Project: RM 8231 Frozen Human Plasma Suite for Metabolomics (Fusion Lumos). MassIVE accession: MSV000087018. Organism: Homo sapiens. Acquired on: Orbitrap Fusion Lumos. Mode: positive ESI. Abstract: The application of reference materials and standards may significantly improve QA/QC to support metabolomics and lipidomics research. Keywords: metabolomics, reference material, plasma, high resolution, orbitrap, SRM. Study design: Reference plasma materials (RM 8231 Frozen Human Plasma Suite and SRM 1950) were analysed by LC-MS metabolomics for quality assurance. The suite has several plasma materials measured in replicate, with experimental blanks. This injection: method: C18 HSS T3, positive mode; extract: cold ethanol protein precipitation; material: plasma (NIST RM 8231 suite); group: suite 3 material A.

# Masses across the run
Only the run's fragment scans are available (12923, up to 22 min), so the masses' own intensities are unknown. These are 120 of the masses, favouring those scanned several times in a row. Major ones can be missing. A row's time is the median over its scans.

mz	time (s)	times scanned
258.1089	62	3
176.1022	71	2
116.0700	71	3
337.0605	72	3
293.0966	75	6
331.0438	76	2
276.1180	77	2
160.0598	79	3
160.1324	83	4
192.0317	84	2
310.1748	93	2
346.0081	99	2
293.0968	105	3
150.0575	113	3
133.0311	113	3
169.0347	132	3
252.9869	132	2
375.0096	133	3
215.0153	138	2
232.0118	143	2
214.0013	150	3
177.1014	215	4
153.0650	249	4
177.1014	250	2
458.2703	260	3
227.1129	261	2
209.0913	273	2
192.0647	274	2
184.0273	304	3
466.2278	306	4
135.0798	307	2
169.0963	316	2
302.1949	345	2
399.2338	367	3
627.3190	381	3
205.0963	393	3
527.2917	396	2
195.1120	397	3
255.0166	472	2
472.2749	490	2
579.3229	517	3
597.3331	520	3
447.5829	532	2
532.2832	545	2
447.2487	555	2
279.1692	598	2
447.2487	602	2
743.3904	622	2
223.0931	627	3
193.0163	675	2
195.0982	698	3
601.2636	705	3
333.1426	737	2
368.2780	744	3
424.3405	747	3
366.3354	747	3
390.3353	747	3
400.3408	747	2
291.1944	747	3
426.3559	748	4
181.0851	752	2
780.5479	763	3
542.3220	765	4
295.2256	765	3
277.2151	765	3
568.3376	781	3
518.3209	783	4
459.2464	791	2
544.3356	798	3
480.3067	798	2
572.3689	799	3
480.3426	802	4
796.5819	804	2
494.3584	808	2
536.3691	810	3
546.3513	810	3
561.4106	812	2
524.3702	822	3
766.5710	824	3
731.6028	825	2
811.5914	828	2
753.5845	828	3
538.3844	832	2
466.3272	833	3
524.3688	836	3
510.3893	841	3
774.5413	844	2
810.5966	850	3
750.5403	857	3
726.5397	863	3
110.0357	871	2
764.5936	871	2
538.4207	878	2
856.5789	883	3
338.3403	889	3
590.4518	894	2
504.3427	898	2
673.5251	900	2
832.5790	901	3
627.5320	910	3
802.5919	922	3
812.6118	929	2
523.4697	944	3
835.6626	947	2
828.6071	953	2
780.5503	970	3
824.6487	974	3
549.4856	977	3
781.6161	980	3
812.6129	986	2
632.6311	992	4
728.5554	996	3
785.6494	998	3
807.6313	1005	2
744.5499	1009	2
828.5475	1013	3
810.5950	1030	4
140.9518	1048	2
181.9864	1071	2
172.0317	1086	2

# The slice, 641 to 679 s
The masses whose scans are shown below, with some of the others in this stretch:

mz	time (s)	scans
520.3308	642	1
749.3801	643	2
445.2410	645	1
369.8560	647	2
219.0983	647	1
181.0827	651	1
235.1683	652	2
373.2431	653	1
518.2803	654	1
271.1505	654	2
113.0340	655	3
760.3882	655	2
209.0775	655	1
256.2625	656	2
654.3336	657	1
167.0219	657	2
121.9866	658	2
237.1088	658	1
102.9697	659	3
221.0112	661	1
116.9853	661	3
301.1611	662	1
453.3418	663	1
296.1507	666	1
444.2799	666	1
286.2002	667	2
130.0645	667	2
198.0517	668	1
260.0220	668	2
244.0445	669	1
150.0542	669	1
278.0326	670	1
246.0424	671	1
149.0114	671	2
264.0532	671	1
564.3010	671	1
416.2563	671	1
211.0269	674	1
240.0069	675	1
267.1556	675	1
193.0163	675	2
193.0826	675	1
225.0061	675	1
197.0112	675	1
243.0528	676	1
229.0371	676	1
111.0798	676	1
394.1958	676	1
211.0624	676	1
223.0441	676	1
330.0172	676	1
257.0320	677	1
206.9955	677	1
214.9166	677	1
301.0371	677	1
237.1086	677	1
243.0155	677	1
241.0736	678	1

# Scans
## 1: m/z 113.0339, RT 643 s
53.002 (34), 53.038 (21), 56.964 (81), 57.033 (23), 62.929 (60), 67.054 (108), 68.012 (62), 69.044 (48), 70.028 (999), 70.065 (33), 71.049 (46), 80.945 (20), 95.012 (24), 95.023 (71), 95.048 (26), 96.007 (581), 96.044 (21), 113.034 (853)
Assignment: [M+H]+ of C4H4N2O2; best candidate, uncertain: Uracil, O=c1cc[nH]c(=O)[nH]1. Estimated probability 0.61. Likely class: Diazines.
Annotated peaks:
  68.012 C3H2NO+ (loss of CH3NO)
  69.044 C3H5N2+ (loss of CO2)
  70.028 C3H4NO+ (loss of HNCO)
  95.023 C4H3N2O+ (loss of H2O)
  96.007 C4H2NO2+ (loss of NH3)
  113.034 C4H5N2O2+ (precursor)
Possible structures for C4H4N2O2 [M+H]+ (probability):
  Uracil, O=c1cc[nH]c(=O)[nH]1: 61%
  other: 39%

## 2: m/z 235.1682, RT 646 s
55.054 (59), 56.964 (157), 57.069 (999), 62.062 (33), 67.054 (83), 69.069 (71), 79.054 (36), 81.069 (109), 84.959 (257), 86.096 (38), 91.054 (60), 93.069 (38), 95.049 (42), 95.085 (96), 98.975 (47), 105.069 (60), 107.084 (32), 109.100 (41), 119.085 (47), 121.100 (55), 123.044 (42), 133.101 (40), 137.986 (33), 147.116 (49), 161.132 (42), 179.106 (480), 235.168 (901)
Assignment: [M+H]+ of C15H22O2; a weak lead is 3,5-Ditert-butyl-4-hydroxybenzaldehyde, CC(C)(C)c1cc(C=O)cc(C(C)(C)C)c1O or something close to it. Estimated probability 0.54.
Annotated peaks:
  55.054 C4H7+ (loss of C11H16O2)
  57.069 C4H9+ (loss of C11H14O2)
  67.054 C5H7+ (loss of C10H16O2)
  69.069 C5H9+ (loss of C10H14O2)
  81.069 C6H9+ (loss of C9H14O2)
  91.054 C7H7+ (loss of C8H16O2)
  95.049 C6H7O+ (loss of C9H16O)
  95.085 C7H11+ (loss of C8H12O2)
  105.069 C8H9+ (loss of C7H14O2)
  109.100 C8H13+ (loss of C7H10O2)
  119.085 C9H11+ (loss of C6H12O2)
  121.100 C9H13+ (loss of C6H10O2)
  123.044 C7H7O2+ (loss of C8H16)
  147.116 C11H15+ (loss of C4H8O2)
  161.132 C12H17+ (loss of C3H6O2)
  179.106 C11H15O2+ (loss of C4H8)
  235.168 C15H23O2+ (precursor)
Possible structures for C15H22O2 [M+H]+ (probability):
  3,5-Ditert-butyl-4-hydroxybenzaldehyde, CC(C)(C)c1cc(C=O)cc(C(C)(C)C)c1O: 36%
  3,5-Di-tert-butylsalicylaldehyde, CC(C)(C)c1cc(C=O)c(O)c(C(C)(C)C)c1: 12%
  other: 52%

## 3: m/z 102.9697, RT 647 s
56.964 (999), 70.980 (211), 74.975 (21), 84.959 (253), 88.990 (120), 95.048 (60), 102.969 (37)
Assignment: Likely calcium adduct ion: CaCH3O3+. Estimated probability 0.91.

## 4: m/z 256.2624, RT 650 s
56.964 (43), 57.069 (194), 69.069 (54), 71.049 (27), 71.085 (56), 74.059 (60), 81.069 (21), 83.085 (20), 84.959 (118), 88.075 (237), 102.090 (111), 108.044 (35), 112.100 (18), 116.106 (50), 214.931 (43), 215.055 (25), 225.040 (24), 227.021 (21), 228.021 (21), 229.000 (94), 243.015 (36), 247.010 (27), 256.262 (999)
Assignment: [M+H]+ of C16H33NO; probably Palmitamide, CCCCCCCCCCCCCCCC(N)=O or a near isomer. Estimated probability 0.75. Likely class: Fatty Acyls.
Annotated peaks:
  57.069 C4H9+ (loss of C12H25NO)
  69.069 C5H9+ (loss of C11H25NO)
  71.049 C4H7O+ (loss of C12H27N)
  71.085 C5H11+ (loss of C11H23NO)
  74.059 C3H8NO+ (loss of C13H26)
  81.069 C6H9+
  83.085 C6H11+ (loss of C10H23NO)
  88.075 C4H10NO+ (loss of C12H24)
  102.090 C5H12NO+ (loss of C11H22)
  116.106 C6H14NO+ (loss of C10H20)
  256.262 C16H34NO+ (precursor)
Possible structures for C16H33NO [M+H]+ (probability):
  Palmitamide, CCCCCCCCCCCCCCCC(N)=O: 43%
  other: 57%

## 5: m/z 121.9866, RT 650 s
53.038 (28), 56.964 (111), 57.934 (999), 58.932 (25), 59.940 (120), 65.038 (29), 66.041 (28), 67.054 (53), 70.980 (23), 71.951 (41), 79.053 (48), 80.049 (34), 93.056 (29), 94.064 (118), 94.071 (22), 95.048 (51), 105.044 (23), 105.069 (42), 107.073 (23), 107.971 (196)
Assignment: Unassigned.

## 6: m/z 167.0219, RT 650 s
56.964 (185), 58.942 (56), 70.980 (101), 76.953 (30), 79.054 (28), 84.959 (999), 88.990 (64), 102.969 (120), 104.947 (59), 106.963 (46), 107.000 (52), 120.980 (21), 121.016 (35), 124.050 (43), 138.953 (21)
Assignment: Likely inorganic or metal-containing ion. Estimated probability 0.80.

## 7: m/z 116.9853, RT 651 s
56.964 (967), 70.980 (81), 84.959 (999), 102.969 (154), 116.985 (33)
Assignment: Likely inorganic or metal-containing ion. Estimated probability 0.80.

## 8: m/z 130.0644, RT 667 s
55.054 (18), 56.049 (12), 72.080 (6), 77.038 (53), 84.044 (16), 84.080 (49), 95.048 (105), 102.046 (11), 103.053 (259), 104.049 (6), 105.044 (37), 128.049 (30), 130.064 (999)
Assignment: Neutral formula C9H7N ([M+H]+); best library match Quinoline, SMILES c1ccc2ncccc2c1. Ambiguous: Isoquinoline (c1ccc2cnccc2c1) fits too. Compound class: Organoheterocyclic compounds > Quinolines and derivatives.
Annotated peaks:
  77.038 C6H5+ (loss of C3H3N)
  103.053 C8H7+ (loss of HCN)
  130.064 C9H8N+ (precursor)

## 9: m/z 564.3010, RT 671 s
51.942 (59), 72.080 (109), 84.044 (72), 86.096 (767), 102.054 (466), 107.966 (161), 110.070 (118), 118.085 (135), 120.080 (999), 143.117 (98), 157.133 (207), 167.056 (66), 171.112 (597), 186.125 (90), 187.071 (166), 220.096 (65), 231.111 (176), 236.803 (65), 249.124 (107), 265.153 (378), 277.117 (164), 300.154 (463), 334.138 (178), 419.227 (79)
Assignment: Ion C27H42N5O8+, likely [M+H]+ of C27H41N5O8; structure open. Estimated probability 0.92.
Annotated peaks:
  72.080 C4H10N+
  84.044 C4H6NO+
  86.096 C5H12N+
  102.054 C4H8NO2+
  110.070 C5H8N3+
  118.085 C5H12NO2+
  120.080 C8H10N+
  143.117 C7H15N2O+
  157.133 C8H17N2O+
  167.056 C6H7N4O2+
  171.112 C8H15N2O2+
  187.071 C7H11N2O4+
  220.096 C12H14NO3+
  231.111 C13H15N2O2+
  249.124 C16H15N3+•
  265.153 C14H21N2O3+
  300.154 C13H22N3O5+
  419.227 C21H31N4O5+ (loss of C6H11NO3)
Possible structures for C27H41N5O8 [M+H]+ (probability):
  CC(C)CC(N)C(=O)NCC(=O)NC(CCC(=O)O)C(=O)NC(Cc1ccccc1)C(=O)NC(C(=O)O)C(C)C (in silico): 11%
  CCC(C)C(N)C(=O)NCC(=O)NC(CCC(=O)O)C(=O)NC(Cc1ccccc1)C(=O)NC(C(=O)O)C(C)C (in silico): 3%
  other: 86%

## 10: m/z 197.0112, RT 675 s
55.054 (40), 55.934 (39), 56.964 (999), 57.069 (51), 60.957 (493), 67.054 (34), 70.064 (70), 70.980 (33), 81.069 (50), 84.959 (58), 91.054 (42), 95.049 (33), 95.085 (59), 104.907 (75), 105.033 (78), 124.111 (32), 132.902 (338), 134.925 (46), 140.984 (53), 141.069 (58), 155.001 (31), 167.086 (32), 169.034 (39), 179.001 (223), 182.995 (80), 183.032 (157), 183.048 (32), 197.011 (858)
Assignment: Likely calcium adduct ion: CaC7H9O4+. Estimated probability 0.54.

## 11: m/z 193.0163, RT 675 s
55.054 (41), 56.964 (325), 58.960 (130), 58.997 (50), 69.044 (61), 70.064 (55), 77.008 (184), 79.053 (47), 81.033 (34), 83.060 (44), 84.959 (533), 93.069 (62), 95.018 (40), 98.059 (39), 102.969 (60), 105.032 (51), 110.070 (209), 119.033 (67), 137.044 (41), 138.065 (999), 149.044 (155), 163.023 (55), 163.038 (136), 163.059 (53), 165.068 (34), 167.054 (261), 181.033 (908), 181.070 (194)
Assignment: Likely calcium adduct ion: CaC8H9O3+. This scan alone may not settle the call. Estimated probability 0.70.

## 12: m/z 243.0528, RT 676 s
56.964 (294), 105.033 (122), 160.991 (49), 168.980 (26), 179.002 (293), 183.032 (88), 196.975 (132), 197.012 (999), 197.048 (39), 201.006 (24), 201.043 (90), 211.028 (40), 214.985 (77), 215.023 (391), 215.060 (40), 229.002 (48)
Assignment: Likely calcium adduct ion: CaC10H14NO2Na+. Estimated probability 0.65.

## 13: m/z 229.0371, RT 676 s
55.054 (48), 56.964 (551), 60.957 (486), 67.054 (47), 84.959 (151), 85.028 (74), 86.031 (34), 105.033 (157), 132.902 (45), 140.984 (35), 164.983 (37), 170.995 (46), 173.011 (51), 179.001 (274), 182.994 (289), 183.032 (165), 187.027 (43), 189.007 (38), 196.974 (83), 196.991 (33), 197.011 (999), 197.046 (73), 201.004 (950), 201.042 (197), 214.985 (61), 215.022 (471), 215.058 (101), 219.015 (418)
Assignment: Mass differences fit CO to 201.042, C2H4 to 201.004, CH4O to 197.011, C2H6O to 182.994. Low-mass fragments fit 85.028 C4H5O2+.

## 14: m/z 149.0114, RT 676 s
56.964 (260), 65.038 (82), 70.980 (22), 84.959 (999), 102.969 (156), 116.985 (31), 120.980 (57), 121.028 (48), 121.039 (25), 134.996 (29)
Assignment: Likely calcium adduct ion: CaC3H9O4+. This scan alone may not settle the call. Estimated probability 0.94.

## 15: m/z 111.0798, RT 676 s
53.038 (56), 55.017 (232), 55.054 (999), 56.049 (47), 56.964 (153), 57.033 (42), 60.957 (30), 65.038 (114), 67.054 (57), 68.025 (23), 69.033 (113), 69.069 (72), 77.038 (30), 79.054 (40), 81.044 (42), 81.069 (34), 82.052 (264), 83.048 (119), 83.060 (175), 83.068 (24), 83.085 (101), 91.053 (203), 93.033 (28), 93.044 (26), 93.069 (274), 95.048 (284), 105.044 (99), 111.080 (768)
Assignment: Composition C7H11O+; not identified further. Estimated probability 0.93.
Annotated peaks:
  53.038 C4H5+ (loss of C3H6O)
  55.017 C3H3O+ (loss of C4H8)
  55.054 C4H7+ (loss of C3H4O)
  57.033 C3H5O+ (loss of C4H6)
  65.038 C5H5+ (loss of C2H6O)
  67.054 C5H7+ (loss of C2H4O)
  69.033 C4H5O+ (loss of C3H6)
  69.069 C5H9+ (loss of C2H2O)
  83.048 C5H7O+ (loss of C2H4)
  83.085 C6H11+ (loss of CO)
  93.069 C7H9+ (loss of H2O)
  95.048 C6H7O+ (loss of CH4)
  111.080 C7H11O+ (precursor)

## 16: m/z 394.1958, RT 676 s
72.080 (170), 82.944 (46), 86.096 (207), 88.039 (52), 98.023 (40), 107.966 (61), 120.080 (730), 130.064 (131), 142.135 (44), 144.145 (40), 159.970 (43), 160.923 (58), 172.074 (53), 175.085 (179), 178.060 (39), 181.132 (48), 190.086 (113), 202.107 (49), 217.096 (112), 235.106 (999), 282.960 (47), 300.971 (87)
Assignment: Ion C19H28N3O6+, likely [M+H]+ of C19H27N3O6; structure open. Estimated probability 0.96. Likely class: Polypeptides.
Annotated peaks:
  72.080 C4H10N+
  86.096 C5H12N+
  88.039 C3H6NO2+
  98.023 C4H4NO2+
  120.080 C8H10N+
  130.064 C9H8N+
  172.074 C11H10NO+
  175.085 C10H11N2O+
  181.132 C10H17N2O+
  190.086 C11H12NO2+
  217.096 C12H13N2O2+ (loss of C7H15NO4)
  235.106 C12H15N2O3+ (loss of C7H13NO3)

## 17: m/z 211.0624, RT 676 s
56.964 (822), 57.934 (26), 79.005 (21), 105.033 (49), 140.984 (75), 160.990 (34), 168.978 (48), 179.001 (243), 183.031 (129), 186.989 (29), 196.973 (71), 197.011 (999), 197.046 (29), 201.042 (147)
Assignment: Likely calcium adduct ion: CaC7H13N3O2+. Estimated probability 0.68.

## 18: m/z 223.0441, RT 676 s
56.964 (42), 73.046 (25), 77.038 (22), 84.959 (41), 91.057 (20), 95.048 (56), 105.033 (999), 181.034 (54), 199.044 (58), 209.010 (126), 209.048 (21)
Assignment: Formula candidates: C7H11O8+ 0.47; C8H15O3S2+ 0.09.

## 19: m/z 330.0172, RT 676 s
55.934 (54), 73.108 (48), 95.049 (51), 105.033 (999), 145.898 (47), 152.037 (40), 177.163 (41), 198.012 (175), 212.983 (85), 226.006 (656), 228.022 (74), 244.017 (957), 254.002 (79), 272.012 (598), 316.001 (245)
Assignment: Formula candidates: C12H13NO6PS+ 0.31. Mass differences fit C3H2O3 to 244.017. Low-mass fragments fit 95.049 C6H7O+.

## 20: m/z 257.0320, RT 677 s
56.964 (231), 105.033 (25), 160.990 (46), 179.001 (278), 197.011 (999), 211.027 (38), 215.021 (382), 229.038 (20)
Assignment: Likely metal adduct ion. Estimated probability 0.80.

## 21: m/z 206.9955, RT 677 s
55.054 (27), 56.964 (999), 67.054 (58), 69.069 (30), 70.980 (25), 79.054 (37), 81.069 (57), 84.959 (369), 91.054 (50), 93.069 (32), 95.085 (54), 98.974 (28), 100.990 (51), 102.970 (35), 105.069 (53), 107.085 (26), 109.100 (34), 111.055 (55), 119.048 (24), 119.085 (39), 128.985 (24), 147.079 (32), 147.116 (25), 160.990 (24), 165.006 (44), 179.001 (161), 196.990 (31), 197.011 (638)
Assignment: Likely calcium adduct ion: CaC8H7O4+. Estimated probability 0.64.

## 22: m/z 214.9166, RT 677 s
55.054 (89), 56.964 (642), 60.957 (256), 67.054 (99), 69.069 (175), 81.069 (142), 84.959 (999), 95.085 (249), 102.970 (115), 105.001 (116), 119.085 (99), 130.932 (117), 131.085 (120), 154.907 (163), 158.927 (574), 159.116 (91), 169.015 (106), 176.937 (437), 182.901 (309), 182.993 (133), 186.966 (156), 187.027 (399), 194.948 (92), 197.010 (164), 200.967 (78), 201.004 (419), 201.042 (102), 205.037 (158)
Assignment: Unassigned.

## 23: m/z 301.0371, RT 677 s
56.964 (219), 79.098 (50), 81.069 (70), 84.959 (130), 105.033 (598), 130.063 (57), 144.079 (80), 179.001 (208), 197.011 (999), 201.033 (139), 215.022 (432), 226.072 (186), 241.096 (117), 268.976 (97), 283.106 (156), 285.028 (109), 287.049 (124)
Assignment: Low-mass fragments fit 81.069 C6H9+.

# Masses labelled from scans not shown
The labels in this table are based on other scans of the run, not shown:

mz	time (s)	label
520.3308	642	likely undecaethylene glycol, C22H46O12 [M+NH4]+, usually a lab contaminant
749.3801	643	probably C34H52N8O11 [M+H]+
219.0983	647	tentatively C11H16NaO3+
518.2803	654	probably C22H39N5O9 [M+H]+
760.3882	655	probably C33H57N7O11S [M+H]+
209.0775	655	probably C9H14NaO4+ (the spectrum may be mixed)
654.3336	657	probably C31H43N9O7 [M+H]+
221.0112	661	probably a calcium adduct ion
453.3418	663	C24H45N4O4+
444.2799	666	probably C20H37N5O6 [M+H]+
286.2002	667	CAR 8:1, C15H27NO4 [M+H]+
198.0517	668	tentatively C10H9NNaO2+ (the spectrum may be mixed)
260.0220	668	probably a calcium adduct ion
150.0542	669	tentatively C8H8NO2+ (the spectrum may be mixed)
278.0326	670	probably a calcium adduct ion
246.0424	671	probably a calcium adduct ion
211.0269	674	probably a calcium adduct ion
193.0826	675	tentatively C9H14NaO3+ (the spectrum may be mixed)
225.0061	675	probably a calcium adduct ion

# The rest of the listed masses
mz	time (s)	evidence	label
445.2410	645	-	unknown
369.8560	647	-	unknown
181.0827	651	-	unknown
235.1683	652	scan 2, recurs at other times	tentatively 3,5-Ditert-butyl-4-hydroxybenzaldehyde or an isomer, C15H22O2 [M+H]+, usually a lab contaminant (perhaps background, or a peak's tail)
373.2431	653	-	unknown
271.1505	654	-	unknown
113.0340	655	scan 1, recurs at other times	tentatively Uracil, C4H4N2O2 [M+H]+ (perhaps background, or a peak's tail)
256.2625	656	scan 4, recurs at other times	likely Palmitamide or an isomer, C16H33NO [M+H]+, usually a lab contaminant (perhaps background, or a peak's tail)
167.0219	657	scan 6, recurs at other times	probably an inorganic or metal-containing ion (perhaps background, or a peak's tail)
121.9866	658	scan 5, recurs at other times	unknown (perhaps background, or a peak's tail)
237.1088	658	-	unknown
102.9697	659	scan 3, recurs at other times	probably a calcium adduct ion (perhaps background, or a peak's tail)
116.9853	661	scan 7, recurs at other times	probably an inorganic or metal-containing ion (perhaps background, or a peak's tail)
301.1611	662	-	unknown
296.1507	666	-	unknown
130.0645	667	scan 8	putatively Quinoline or an isomer, C9H7N [M+H]+
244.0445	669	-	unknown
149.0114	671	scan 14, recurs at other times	probably a calcium adduct ion (perhaps background, or a peak's tail)
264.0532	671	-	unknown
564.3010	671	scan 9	probably C27H41N5O8 [M+H]+
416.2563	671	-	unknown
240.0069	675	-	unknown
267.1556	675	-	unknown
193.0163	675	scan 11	probably a calcium adduct ion
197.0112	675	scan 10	probably a calcium adduct ion
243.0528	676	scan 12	probably a calcium adduct ion
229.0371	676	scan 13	unknown
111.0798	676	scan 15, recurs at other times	C7H11O+ (perhaps background, or a peak's tail)
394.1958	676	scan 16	probably C19H27N3O6 [M+H]+
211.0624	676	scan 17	probably a calcium adduct ion
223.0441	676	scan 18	unknown
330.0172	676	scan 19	unknown
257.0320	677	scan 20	probably a metal adduct ion
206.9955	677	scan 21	probably a calcium adduct ion
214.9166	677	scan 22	unknown
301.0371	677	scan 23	unknown
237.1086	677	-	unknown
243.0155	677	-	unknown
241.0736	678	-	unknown